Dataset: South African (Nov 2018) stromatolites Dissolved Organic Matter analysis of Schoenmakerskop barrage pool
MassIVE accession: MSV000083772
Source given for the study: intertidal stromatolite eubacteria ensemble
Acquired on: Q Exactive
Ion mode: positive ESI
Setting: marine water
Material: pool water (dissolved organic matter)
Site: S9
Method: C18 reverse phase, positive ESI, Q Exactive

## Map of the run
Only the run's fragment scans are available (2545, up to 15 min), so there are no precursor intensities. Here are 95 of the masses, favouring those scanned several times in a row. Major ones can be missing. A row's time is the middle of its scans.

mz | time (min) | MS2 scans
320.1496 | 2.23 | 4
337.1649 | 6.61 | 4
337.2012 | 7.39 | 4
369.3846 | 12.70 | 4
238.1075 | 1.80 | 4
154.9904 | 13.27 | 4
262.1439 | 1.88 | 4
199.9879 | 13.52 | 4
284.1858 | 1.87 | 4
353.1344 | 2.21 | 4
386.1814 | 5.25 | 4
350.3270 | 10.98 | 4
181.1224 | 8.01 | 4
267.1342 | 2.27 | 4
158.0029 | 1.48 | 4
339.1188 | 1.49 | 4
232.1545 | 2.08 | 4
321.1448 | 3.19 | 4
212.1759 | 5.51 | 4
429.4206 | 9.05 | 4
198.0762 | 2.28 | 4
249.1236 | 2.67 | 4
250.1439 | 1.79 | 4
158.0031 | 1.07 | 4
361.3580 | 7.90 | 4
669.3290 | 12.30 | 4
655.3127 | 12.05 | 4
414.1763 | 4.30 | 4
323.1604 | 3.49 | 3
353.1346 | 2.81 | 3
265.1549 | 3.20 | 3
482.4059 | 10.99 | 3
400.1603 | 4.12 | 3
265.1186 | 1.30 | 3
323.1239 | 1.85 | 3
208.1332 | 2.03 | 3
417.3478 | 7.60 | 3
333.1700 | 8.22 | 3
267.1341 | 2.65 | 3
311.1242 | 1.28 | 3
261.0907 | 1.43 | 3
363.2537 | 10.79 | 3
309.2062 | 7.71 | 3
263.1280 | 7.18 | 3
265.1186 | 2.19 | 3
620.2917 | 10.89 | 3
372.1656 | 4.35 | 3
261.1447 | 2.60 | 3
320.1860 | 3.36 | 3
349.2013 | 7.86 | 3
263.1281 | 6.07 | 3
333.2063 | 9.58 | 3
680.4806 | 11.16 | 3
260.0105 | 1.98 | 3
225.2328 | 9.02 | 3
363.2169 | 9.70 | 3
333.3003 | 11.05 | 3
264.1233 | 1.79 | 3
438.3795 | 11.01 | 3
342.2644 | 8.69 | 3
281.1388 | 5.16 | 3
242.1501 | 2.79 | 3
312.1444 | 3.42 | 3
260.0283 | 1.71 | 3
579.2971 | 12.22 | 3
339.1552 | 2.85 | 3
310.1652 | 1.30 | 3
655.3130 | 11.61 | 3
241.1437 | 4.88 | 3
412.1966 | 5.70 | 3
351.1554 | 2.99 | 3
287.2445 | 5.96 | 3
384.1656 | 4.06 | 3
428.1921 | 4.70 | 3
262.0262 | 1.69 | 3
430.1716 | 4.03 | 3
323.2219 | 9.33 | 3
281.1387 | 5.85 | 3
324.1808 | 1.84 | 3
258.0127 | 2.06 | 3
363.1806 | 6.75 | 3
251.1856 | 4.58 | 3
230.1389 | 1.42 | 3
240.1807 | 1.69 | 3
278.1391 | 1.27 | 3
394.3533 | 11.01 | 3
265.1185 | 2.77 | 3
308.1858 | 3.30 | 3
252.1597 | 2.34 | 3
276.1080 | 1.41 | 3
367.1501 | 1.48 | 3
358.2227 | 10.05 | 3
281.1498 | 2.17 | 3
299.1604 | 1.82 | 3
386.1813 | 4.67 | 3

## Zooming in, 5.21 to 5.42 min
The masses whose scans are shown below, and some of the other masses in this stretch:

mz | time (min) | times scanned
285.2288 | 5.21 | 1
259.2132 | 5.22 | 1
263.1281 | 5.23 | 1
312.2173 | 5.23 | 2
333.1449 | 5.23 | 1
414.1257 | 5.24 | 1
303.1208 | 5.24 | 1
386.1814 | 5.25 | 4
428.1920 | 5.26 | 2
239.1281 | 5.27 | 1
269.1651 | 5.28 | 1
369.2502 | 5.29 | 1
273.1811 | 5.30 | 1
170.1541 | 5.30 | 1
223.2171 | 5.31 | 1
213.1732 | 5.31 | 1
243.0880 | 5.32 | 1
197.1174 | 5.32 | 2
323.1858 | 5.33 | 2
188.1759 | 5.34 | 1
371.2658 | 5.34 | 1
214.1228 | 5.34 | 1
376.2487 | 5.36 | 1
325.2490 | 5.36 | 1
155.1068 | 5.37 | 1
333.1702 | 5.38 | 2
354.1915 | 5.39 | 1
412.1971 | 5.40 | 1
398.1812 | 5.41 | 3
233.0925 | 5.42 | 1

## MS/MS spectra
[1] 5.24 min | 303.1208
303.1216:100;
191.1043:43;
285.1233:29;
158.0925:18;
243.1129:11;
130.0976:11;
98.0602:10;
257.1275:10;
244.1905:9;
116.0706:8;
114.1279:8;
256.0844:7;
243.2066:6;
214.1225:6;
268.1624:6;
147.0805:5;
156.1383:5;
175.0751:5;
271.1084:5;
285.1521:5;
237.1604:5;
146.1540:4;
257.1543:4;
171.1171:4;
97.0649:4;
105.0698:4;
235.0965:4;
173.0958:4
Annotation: Ion formula C15H20NaO5+; adduct and structure open. This ion alone may not settle the call.

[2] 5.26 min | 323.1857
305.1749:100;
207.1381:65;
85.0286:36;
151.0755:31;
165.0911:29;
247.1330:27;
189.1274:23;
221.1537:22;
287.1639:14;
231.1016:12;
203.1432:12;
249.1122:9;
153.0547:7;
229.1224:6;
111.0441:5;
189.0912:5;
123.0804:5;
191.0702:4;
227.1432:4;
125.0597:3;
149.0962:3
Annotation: Ion formula C18H27O5+; adduct and structure open.
Peaks: 85.0286: C4H5O2+ | 111.0441: C6H7O2+ | 123.0804: C8H11O+ | 151.0755: C9H11O2+ | 153.0547: C8H9O3+ | 165.0911: C10H13O2+ | 189.0912: C12H13O2+ | 189.1274: C13H17O+ | 191.0702: C11H11O3+ | 203.1432: C14H19O+ | 207.1381: C13H19O2+ | 221.1537: C14H21O2+ | 229.1224: C15H17O2+ | 247.1330: C15H19O3+ (C3H8O2 lost) | 249.1122: C14H17O4+ (C4H10O lost) | 287.1639: C18H23O3+ (2 H2O lost) | 305.1749: C18H25O4+ (H2O lost)

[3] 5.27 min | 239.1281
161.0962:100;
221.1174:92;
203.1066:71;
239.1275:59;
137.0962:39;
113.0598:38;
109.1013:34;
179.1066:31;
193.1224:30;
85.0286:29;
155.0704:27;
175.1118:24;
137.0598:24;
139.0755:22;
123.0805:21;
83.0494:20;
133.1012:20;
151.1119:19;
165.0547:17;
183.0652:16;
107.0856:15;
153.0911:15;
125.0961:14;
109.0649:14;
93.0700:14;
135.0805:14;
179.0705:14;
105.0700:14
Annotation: Likely formula C13H18O4 ([M+H]+, ion C13H19O4+).
Peaks: 83.0494: C5H7O+ | 85.0286: C4H5O2+ | 93.0700: C7H9+ | 105.0700: C8H9+ | 107.0856: C8H11+ | 109.0649: C7H9O+ | 109.1013: C8H13+ | 113.0598: C6H9O2+ | 123.0805: C8H11O+ | 125.0961: C8H13O+ | 133.1012: C10H13+ | 135.0805: C9H11O+ | 137.0598: C8H9O2+ | 137.0962: C9H13O+ | 139.0755: C8H11O2+ | 151.1119: C10H15O+ (C3H4O3 lost) | 153.0911: C9H13O2+ (C4H6O2 lost) | 155.0704: C8H11O3+ (C5H8O lost) | 161.0962: C11H13O+ (C2H6O3 lost) | 165.0547: C9H9O3+ (C4H10O lost) | 175.1118: C12H15O+ (CH2O2 + H2O lost) | 179.0705: C10H11O3+ (C3H8O lost) | 179.1066: C11H15O2+ (C2H4O2 lost) | 183.0652: C9H11O4+ (C4H8 lost) | 193.1224: C12H17O2+ (CH2O2 lost) | 203.1066: C13H15O2+ (2 H2O lost) | 221.1174: C13H17O3+ (H2O lost) | 239.1275: precursor

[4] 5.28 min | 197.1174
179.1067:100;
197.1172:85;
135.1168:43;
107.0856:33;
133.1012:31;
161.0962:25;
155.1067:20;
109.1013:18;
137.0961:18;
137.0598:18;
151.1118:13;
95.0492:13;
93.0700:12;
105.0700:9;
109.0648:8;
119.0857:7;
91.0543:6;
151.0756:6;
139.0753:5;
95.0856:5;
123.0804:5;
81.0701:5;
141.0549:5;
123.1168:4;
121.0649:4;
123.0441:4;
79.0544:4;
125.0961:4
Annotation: [M+H]+ of Loliolide (C11H16O3); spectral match. C12(C)CC(O)CC(C)(C)C1=CC(=O)O2. (Benzofurans).
Peaks: 79.0544: C6H7+ | 81.0701: C6H9+ | 91.0543: C7H7+ | 93.0700: C7H9+ | 95.0492: C6H7O+ | 95.0856: C7H11+ | 105.0700: C8H9+ (C3H8O3 lost) | 107.0856: C8H11+ (C3H6O3 lost) | 109.0648: C7H9O+ (C4H8O2 lost) | 109.1013: C8H13+ (C3H4O3 lost) | 119.0857: C9H11+ (C2H6O3 lost) | 121.0649: C8H9O+ (C3H8O2 lost) | 123.0441: C7H7O2+ (C4H10O lost) | 123.0804: C8H11O+ (C3H6O2 lost) | 123.1168: C9H15+ (C2H2O3 lost) | 133.1012: C10H13+ (CH2O2 + H2O lost) | 135.1168: C10H15+ (CH2O3 lost) | 137.0598: C8H9O2+ (C3H8O lost) | 137.0961: C9H13O+ (C2H4O2 lost) | 151.0756: C9H11O2+ (C2H6O lost) | 151.1118: C10H15O+ (CH2O2 lost) | 161.0962: C11H13O+ (2 H2O lost) | 179.1067: C11H15O2+ (H2O lost) | 197.1172: precursor

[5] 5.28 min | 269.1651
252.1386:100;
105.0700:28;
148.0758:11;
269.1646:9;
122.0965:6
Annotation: Likely 2-(2-aminoethyl)-N-(2-phenylethyl)benzamide, NCCc1ccccc1C(=O)NCCc1ccccc1 (C17H20N2O, [M+H]+). Class: Benzene and substituted derivatives.
Peaks: 105.0700: C8H9+ (piece *CCc1ccccc1) | 122.0965: C8H12N+ | 148.0758: C9H10NO+ | 252.1386: C17H18NO+ (NH3 lost) | 269.1646: precursor
Possible structures for C17H20N2O [M+H]+ (probability): 2-(2-aminoethyl)-N-(2-phenylethyl)benzamide, NCCc1ccccc1C(=O)NCCc1ccccc1 (74%) | something else (26%)

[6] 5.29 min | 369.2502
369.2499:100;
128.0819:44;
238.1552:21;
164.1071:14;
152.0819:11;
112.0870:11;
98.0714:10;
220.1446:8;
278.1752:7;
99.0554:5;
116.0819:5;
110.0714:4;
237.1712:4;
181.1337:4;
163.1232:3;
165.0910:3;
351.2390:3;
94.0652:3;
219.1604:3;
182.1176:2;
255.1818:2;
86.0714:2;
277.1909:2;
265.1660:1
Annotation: Ion formula C18H33N4O4+; adduct and structure open.
Peaks: 94.0652: C6H8N+ | 98.0714: C4H8N3+ | 99.0554: C4H7N2O+ | 110.0714: C5H8N3+ | 112.0870: C5H10N3+ | 116.0819: C4H10N3O+ | 128.0819: C5H10N3O+ | 152.0819: C7H10N3O+ | 163.1232: C10H15N2+ | 164.1071: C10H14NO+ | 165.0910: C10H13O2+ | 181.1337: C10H17N2O+ | 182.1176: C10H16NO2+ | 219.1604: C12H19N4+ | 220.1446: C12H18N3O+ | 237.1712: C12H21N4O+ | 238.1552: C12H20N3O2+ | 255.1818: C12H23N4O2+ | 278.1752: C16H24NO3+ (C2H9N3O lost) | 351.2390: C18H31N4O3+ (H2O lost) | 369.2499: precursor

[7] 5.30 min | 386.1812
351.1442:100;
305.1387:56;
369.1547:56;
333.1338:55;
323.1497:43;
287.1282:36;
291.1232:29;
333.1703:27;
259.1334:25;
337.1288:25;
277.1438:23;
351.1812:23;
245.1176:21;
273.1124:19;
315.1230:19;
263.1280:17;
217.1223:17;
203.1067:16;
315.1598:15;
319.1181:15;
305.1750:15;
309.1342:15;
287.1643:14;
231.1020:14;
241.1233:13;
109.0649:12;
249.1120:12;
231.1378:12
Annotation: Likely formula C18H24O8 ([M+NH4]+, ion C18H28NO8+).
Peaks: 109.0649: C7H9O+ | 203.1067: C13H15O2+ | 217.1223: C14H17O2+ | 231.1378: C15H19O2+ | 241.1233: C16H17O2+ | 245.1176: C15H17O3+ | 249.1120: C14H17O4+ | 259.1334: C16H19O3+ | 263.1280: C15H19O4+ | 273.1124: C16H17O4+ | 277.1438: C16H21O4+ | 287.1282: C17H19O4+ | 291.1232: C16H19O5+ | 305.1387: C17H21O5+ | 309.1342: C16H21O6+ (C2H7NO2 lost) | 315.1230: C18H19O5+ | 319.1181: C17H19O6+ | 323.1497: C17H23O6+ (CH5NO2 lost) | 333.1338: C18H21O6+ (2 H2O + NH3 lost) | 337.1288: C17H21O7+ | 351.1442: C18H23O7+ (H2O + NH3 lost) | 369.1547: C18H25O8+ (NH3 lost)

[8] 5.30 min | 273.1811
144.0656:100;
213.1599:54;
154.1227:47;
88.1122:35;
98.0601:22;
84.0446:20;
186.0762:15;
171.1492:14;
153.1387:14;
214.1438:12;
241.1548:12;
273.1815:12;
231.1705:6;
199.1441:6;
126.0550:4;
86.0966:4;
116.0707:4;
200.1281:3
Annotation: Likely formula C13H24N2O4 ([M+H]+, ion C13H25N2O4+). Class: Carboxylic acids and derivatives.
Peaks: 84.0446: C4H6NO+ | 88.1122: C5H14N+ | 98.0601: C5H8NO+ | 144.0656: C6H10NO3+ | 153.1387: C9H17N2+ | 154.1227: C9H16NO+ | 171.1492: C9H19N2O+ | 186.0762: C8H12NO4+ (C5H13N lost) | 199.1441: C10H19N2O2+ (C3H6O2 lost) | 213.1599: C11H21N2O2+ (C2H4O2 lost) | 214.1438: C11H20NO3+ (C2H5NO lost) | 231.1705: C11H23N2O3+ (C2H2O lost) | 241.1548: C12H21N2O3+ (CH4O lost) | 273.1815: precursor

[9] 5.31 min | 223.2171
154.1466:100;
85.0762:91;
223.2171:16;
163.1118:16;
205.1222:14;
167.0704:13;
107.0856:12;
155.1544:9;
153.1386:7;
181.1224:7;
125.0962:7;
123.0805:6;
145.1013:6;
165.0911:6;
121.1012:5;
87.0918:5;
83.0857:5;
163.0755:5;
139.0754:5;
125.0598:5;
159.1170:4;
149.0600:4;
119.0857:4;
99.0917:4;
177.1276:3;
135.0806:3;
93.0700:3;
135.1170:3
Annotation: Ion formula C14H27N2+; adduct and structure open.
Peaks: 83.0857: C6H11+ | 85.0762: C4H9N2+ | 87.0918: C4H11N2+ | 107.0856: C8H11+ | 121.1012: C9H13+ | 153.1386: C9H17N2+ (C5H10 lost) | 155.1544: C9H19N2+ (C5H8 lost) | 223.2171: precursor

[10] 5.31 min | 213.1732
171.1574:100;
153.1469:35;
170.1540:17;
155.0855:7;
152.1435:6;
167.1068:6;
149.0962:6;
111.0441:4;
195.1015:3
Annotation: Small ions: 170.1540 C10H20NO+, 152.1435 C10H18N+.

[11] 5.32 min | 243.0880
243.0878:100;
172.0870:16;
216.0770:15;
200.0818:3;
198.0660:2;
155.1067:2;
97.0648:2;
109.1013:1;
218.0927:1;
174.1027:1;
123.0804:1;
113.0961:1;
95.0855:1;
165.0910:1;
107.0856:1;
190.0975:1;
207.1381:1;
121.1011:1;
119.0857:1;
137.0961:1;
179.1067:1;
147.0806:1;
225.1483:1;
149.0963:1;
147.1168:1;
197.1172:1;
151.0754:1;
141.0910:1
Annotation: Likely lumichrome, Cc1cc2nc3[nH]c(=O)[nH]c(=O)c3nc2cc1C or a close isomer (C12H10N4O2, [M+H]+).
Peaks: 119.0857: C9H11+ | 147.0806: C10H11O+ (C2N4O lost) | 172.0870: C10H10N3+ (C2HNO2 lost) | 198.0660: C11H8N3O+ (CH3NO lost) | 200.0818: C11H10N3O+ (HNCO lost) | 216.0770: C11H10N3O2+ (HCN lost) | 243.0878: precursor

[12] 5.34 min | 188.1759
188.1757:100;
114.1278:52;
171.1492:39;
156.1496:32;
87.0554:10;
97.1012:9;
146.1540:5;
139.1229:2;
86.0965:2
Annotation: Likely formula C9H21N3O ([M+H]+, ion C9H22N3O+).
Peaks: 87.0554: C3H7N2O+ | 97.1012: C7H13+ (C2H9N3O lost) | 114.1278: C7H16N+ (C2H6N2O lost) | 139.1229: C8H15N2+ | 146.1540: C8H20NO+ (CH2N2 lost) | 156.1496: C8H18N3+ (CH4O lost) | 171.1492: C9H19N2O+ (NH3 lost) | 188.1757: precursor

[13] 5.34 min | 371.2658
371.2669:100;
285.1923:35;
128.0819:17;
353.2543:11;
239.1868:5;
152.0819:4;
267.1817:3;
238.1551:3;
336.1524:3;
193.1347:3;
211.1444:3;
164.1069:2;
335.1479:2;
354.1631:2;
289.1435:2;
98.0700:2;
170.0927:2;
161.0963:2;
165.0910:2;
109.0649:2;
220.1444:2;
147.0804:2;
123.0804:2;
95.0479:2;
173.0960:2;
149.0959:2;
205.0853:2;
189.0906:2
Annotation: Tentative composition C18H35N4O4+.
Peaks: 109.0649: C7H9O+ | 123.0804: C8H11O+ | 128.0819: C5H10N3O+ | 147.0804: C10H11O+ | 149.0959: C10H13O+ | 152.0819: C7H10N3O+ | 161.0963: C11H13O+ | 164.1069: C10H14NO+ | 165.0910: C10H13O2+ | 170.0927: C7H12N3O2+ | 173.0960: C12H13O+ | 189.0906: C12H13O2+ | 211.1444: C11H19N2O2+ | 238.1551: C12H20N3O2+ | 239.1868: C12H23N4O+ | 267.1817: C13H23N4O2+ | 285.1923: C13H25N4O3+ (C5H10O lost) | 353.2543: C18H33N4O3+ (H2O lost) | 371.2669: precursor

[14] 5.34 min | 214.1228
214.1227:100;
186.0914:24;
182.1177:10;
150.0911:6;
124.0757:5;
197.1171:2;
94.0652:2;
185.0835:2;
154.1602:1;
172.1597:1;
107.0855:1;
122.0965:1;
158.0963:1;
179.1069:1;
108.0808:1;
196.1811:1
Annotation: Ion formula C14H16NO+; adduct and structure open.
Peaks: 94.0652: C6H8N+ | 107.0855: C8H11+ | 122.0965: C8H12N+ (C6H4O lost) | 124.0757: C7H10NO+ (C7H6 lost) | 150.0911: C9H12NO+ (C5H4 lost) | 158.0963: C11H12N+ (C3H4O lost) | 186.0914: C12H12NO+ (C2H4 lost) | 214.1227: precursor

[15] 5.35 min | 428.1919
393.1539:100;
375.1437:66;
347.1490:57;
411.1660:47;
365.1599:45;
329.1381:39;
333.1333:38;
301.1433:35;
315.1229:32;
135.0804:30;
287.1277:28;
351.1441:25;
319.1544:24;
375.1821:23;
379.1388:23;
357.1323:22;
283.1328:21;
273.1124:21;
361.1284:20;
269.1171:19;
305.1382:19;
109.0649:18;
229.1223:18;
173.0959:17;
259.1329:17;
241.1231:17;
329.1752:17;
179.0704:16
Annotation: Likely formula C20H26O9 ([M+NH4]+, ion C20H30NO9+).
Peaks: 109.0649: C7H9O+ | 135.0804: C9H11O+ | 173.0959: C12H13O+ | 179.0704: C10H11O3+ | 229.1223: C15H17O2+ | 259.1329: C16H19O3+ | 269.1171: C17H17O3+ | 283.1328: C18H19O3+ | 287.1277: C17H19O4+ | 301.1433: C18H21O4+ | 305.1382: C17H21O5+ | 315.1229: C18H19O5+ | 319.1544: C18H23O5+ | 329.1381: C19H21O5+ | 333.1333: C18H21O6+ | 347.1490: C19H23O6+ | 351.1441: C18H23O7+ (C2H7NO2 lost) | 357.1323: C20H21O6+ | 361.1284: C19H21O7+ | 365.1599: C19H25O7+ (CH5NO2 lost) | 375.1437: C20H23O7+ (2 H2O + NH3 lost) | 379.1388: C19H23O8+ | 393.1539: C20H25O8+ (H2O + NH3 lost) | 411.1660: C20H27O9+ (NH3 lost)

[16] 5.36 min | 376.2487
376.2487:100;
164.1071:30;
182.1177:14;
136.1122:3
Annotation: Ion formula C22H34NO4+; adduct and structure open.
Peaks: 136.1122: C9H14N+ | 164.1071: C10H14NO+ | 182.1177: C10H16NO2+ | 376.2487: precursor

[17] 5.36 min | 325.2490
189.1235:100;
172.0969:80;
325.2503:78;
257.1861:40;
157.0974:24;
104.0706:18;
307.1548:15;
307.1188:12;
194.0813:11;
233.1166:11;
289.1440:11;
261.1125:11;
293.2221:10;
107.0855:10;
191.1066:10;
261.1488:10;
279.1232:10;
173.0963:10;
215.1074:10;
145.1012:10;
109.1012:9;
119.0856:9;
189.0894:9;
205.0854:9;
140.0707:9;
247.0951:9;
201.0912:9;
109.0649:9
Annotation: Likely formula C18H32N2O3 ([M+H]+, ion C18H33N2O3+).
Peaks: 104.0706: C4H10NO2+ | 107.0855: C8H11+ | 109.0649: C7H9O+ | 109.1012: C8H13+ | 119.0856: C9H11+ | 140.0707: C7H10NO2+ | 145.1012: C11H13+ | 157.0974: C7H13N2O2+ | 172.0969: C8H14NO3+ | 173.0963: C12H13O+ | 189.1235: C8H17N2O3+ | 257.1861: C13H25N2O3+ (C5H8 lost) | 293.2221: C17H29N2O2+ (CH4O lost) | 325.2503: precursor

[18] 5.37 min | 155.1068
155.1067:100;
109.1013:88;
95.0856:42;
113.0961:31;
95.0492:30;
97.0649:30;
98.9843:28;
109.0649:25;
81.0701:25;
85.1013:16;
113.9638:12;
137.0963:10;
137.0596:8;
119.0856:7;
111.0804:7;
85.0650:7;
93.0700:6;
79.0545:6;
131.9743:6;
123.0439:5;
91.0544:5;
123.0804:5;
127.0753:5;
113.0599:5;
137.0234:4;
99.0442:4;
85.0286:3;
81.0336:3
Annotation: Ion formula C9H15O2+; adduct and structure open.
Peaks: 79.0545: C6H7+ (C3H8O2 lost) | 81.0701: C6H9+ (C3H6O2 lost) | 85.0650: C5H9O+ (C4H6O lost) | 85.1013: C6H13+ (C3H2O2 lost) | 91.0544: C7H7+ | 93.0700: C7H9+ (C2H6O2 lost) | 95.0492: C6H7O+ (C3H8O lost) | 95.0856: C7H11+ (C2H4O2 lost) | 97.0649: C6H9O+ (C3H6O lost) | 99.0442: C5H7O2+ (C4H8 lost) | 109.0649: C7H9O+ (C2H6O lost) | 109.1013: C8H13+ (CH2O2 lost) | 111.0804: C7H11O+ (C2H4O lost) | 113.0599: C6H9O2+ (C3H6 lost) | 113.0961: C7H13O+ (C2H2O lost) | 119.0856: C9H11+ (2 H2O lost) | 123.0804: C8H11O+ (CH4O lost) | 127.0753: C7H11O2+ (C2H4 lost) | 137.0963: C9H13O+ (H2O lost) | 155.1067: precursor

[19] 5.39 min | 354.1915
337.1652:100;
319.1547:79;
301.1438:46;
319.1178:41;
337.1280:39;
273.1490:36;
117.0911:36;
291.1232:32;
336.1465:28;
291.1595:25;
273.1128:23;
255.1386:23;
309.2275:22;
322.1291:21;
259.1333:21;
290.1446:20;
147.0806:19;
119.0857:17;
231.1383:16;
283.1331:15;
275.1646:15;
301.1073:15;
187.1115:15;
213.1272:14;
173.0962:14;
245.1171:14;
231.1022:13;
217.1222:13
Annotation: Likely formula C18H24O6 ([M+NH4]+, ion C18H28NO6+).
Peaks: 117.0911: C6H13O2+ | 119.0857: C9H11+ | 147.0806: C10H11O+ | 173.0962: C12H13O+ | 187.1115: C13H15O+ | 213.1272: C15H17O+ | 217.1222: C14H17O2+ | 231.1383: C15H19O2+ | 245.1171: C15H17O3+ | 255.1386: C17H19O2+ | 259.1333: C16H19O3+ | 273.1128: C16H17O4+ | 273.1490: C17H21O3+ | 275.1646: C17H23O3+ (CH5NO3 lost) | 283.1331: C18H19O3+ | 291.1232: C16H19O5+ | 291.1595: C17H23O4+ (CH5NO2 lost) | 301.1438: C18H21O4+ (2 H2O + NH3 lost) | 319.1547: C18H23O5+ (H2O + NH3 lost) | 337.1652: C18H25O6+ (NH3 lost)

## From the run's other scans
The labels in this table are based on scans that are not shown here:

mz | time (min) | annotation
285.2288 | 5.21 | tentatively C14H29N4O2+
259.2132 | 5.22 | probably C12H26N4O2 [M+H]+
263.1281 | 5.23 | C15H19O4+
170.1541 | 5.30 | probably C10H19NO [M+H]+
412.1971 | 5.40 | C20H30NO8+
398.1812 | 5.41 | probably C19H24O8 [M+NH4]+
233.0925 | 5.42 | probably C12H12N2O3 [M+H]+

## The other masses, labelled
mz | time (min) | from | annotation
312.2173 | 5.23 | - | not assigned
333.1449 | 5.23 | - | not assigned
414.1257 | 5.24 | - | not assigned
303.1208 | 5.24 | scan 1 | probably C15H20NaO5+
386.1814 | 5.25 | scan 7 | probably C18H24O8 [M+NH4]+
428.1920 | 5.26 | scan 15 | probably C20H26O9 [M+NH4]+
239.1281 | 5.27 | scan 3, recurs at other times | probably C13H18O4 [M+H]+ (perhaps background, or a peak's tail)
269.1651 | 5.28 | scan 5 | likely 2-(2-aminoethyl)-N-(2-phenylethyl)benzamide, C17H20N2O [M+H]+
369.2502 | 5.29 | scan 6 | C18H33N4O4+
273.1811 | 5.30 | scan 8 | probably C13H24N2O4 [M+H]+
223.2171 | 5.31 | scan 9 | C14H27N2+
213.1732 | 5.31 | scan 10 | not assigned
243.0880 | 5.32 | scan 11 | likely lumichrome or an isomer, C12H10N4O2 [M+H]+
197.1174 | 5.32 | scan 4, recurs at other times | putatively Loliolide, C11H16O3 [M+H]+ (perhaps background, or a peak's tail)
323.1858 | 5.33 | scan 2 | C18H27O5+
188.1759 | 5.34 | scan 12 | probably C9H21N3O [M+H]+
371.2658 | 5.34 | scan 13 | tentatively C18H35N4O4+
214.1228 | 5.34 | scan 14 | C14H16NO+
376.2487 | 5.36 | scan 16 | C22H34NO4+
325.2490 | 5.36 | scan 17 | probably C18H32N2O3 [M+H]+
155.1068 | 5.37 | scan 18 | C9H15O2+
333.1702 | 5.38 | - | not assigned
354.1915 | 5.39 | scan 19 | probably C18H24O6 [M+NH4]+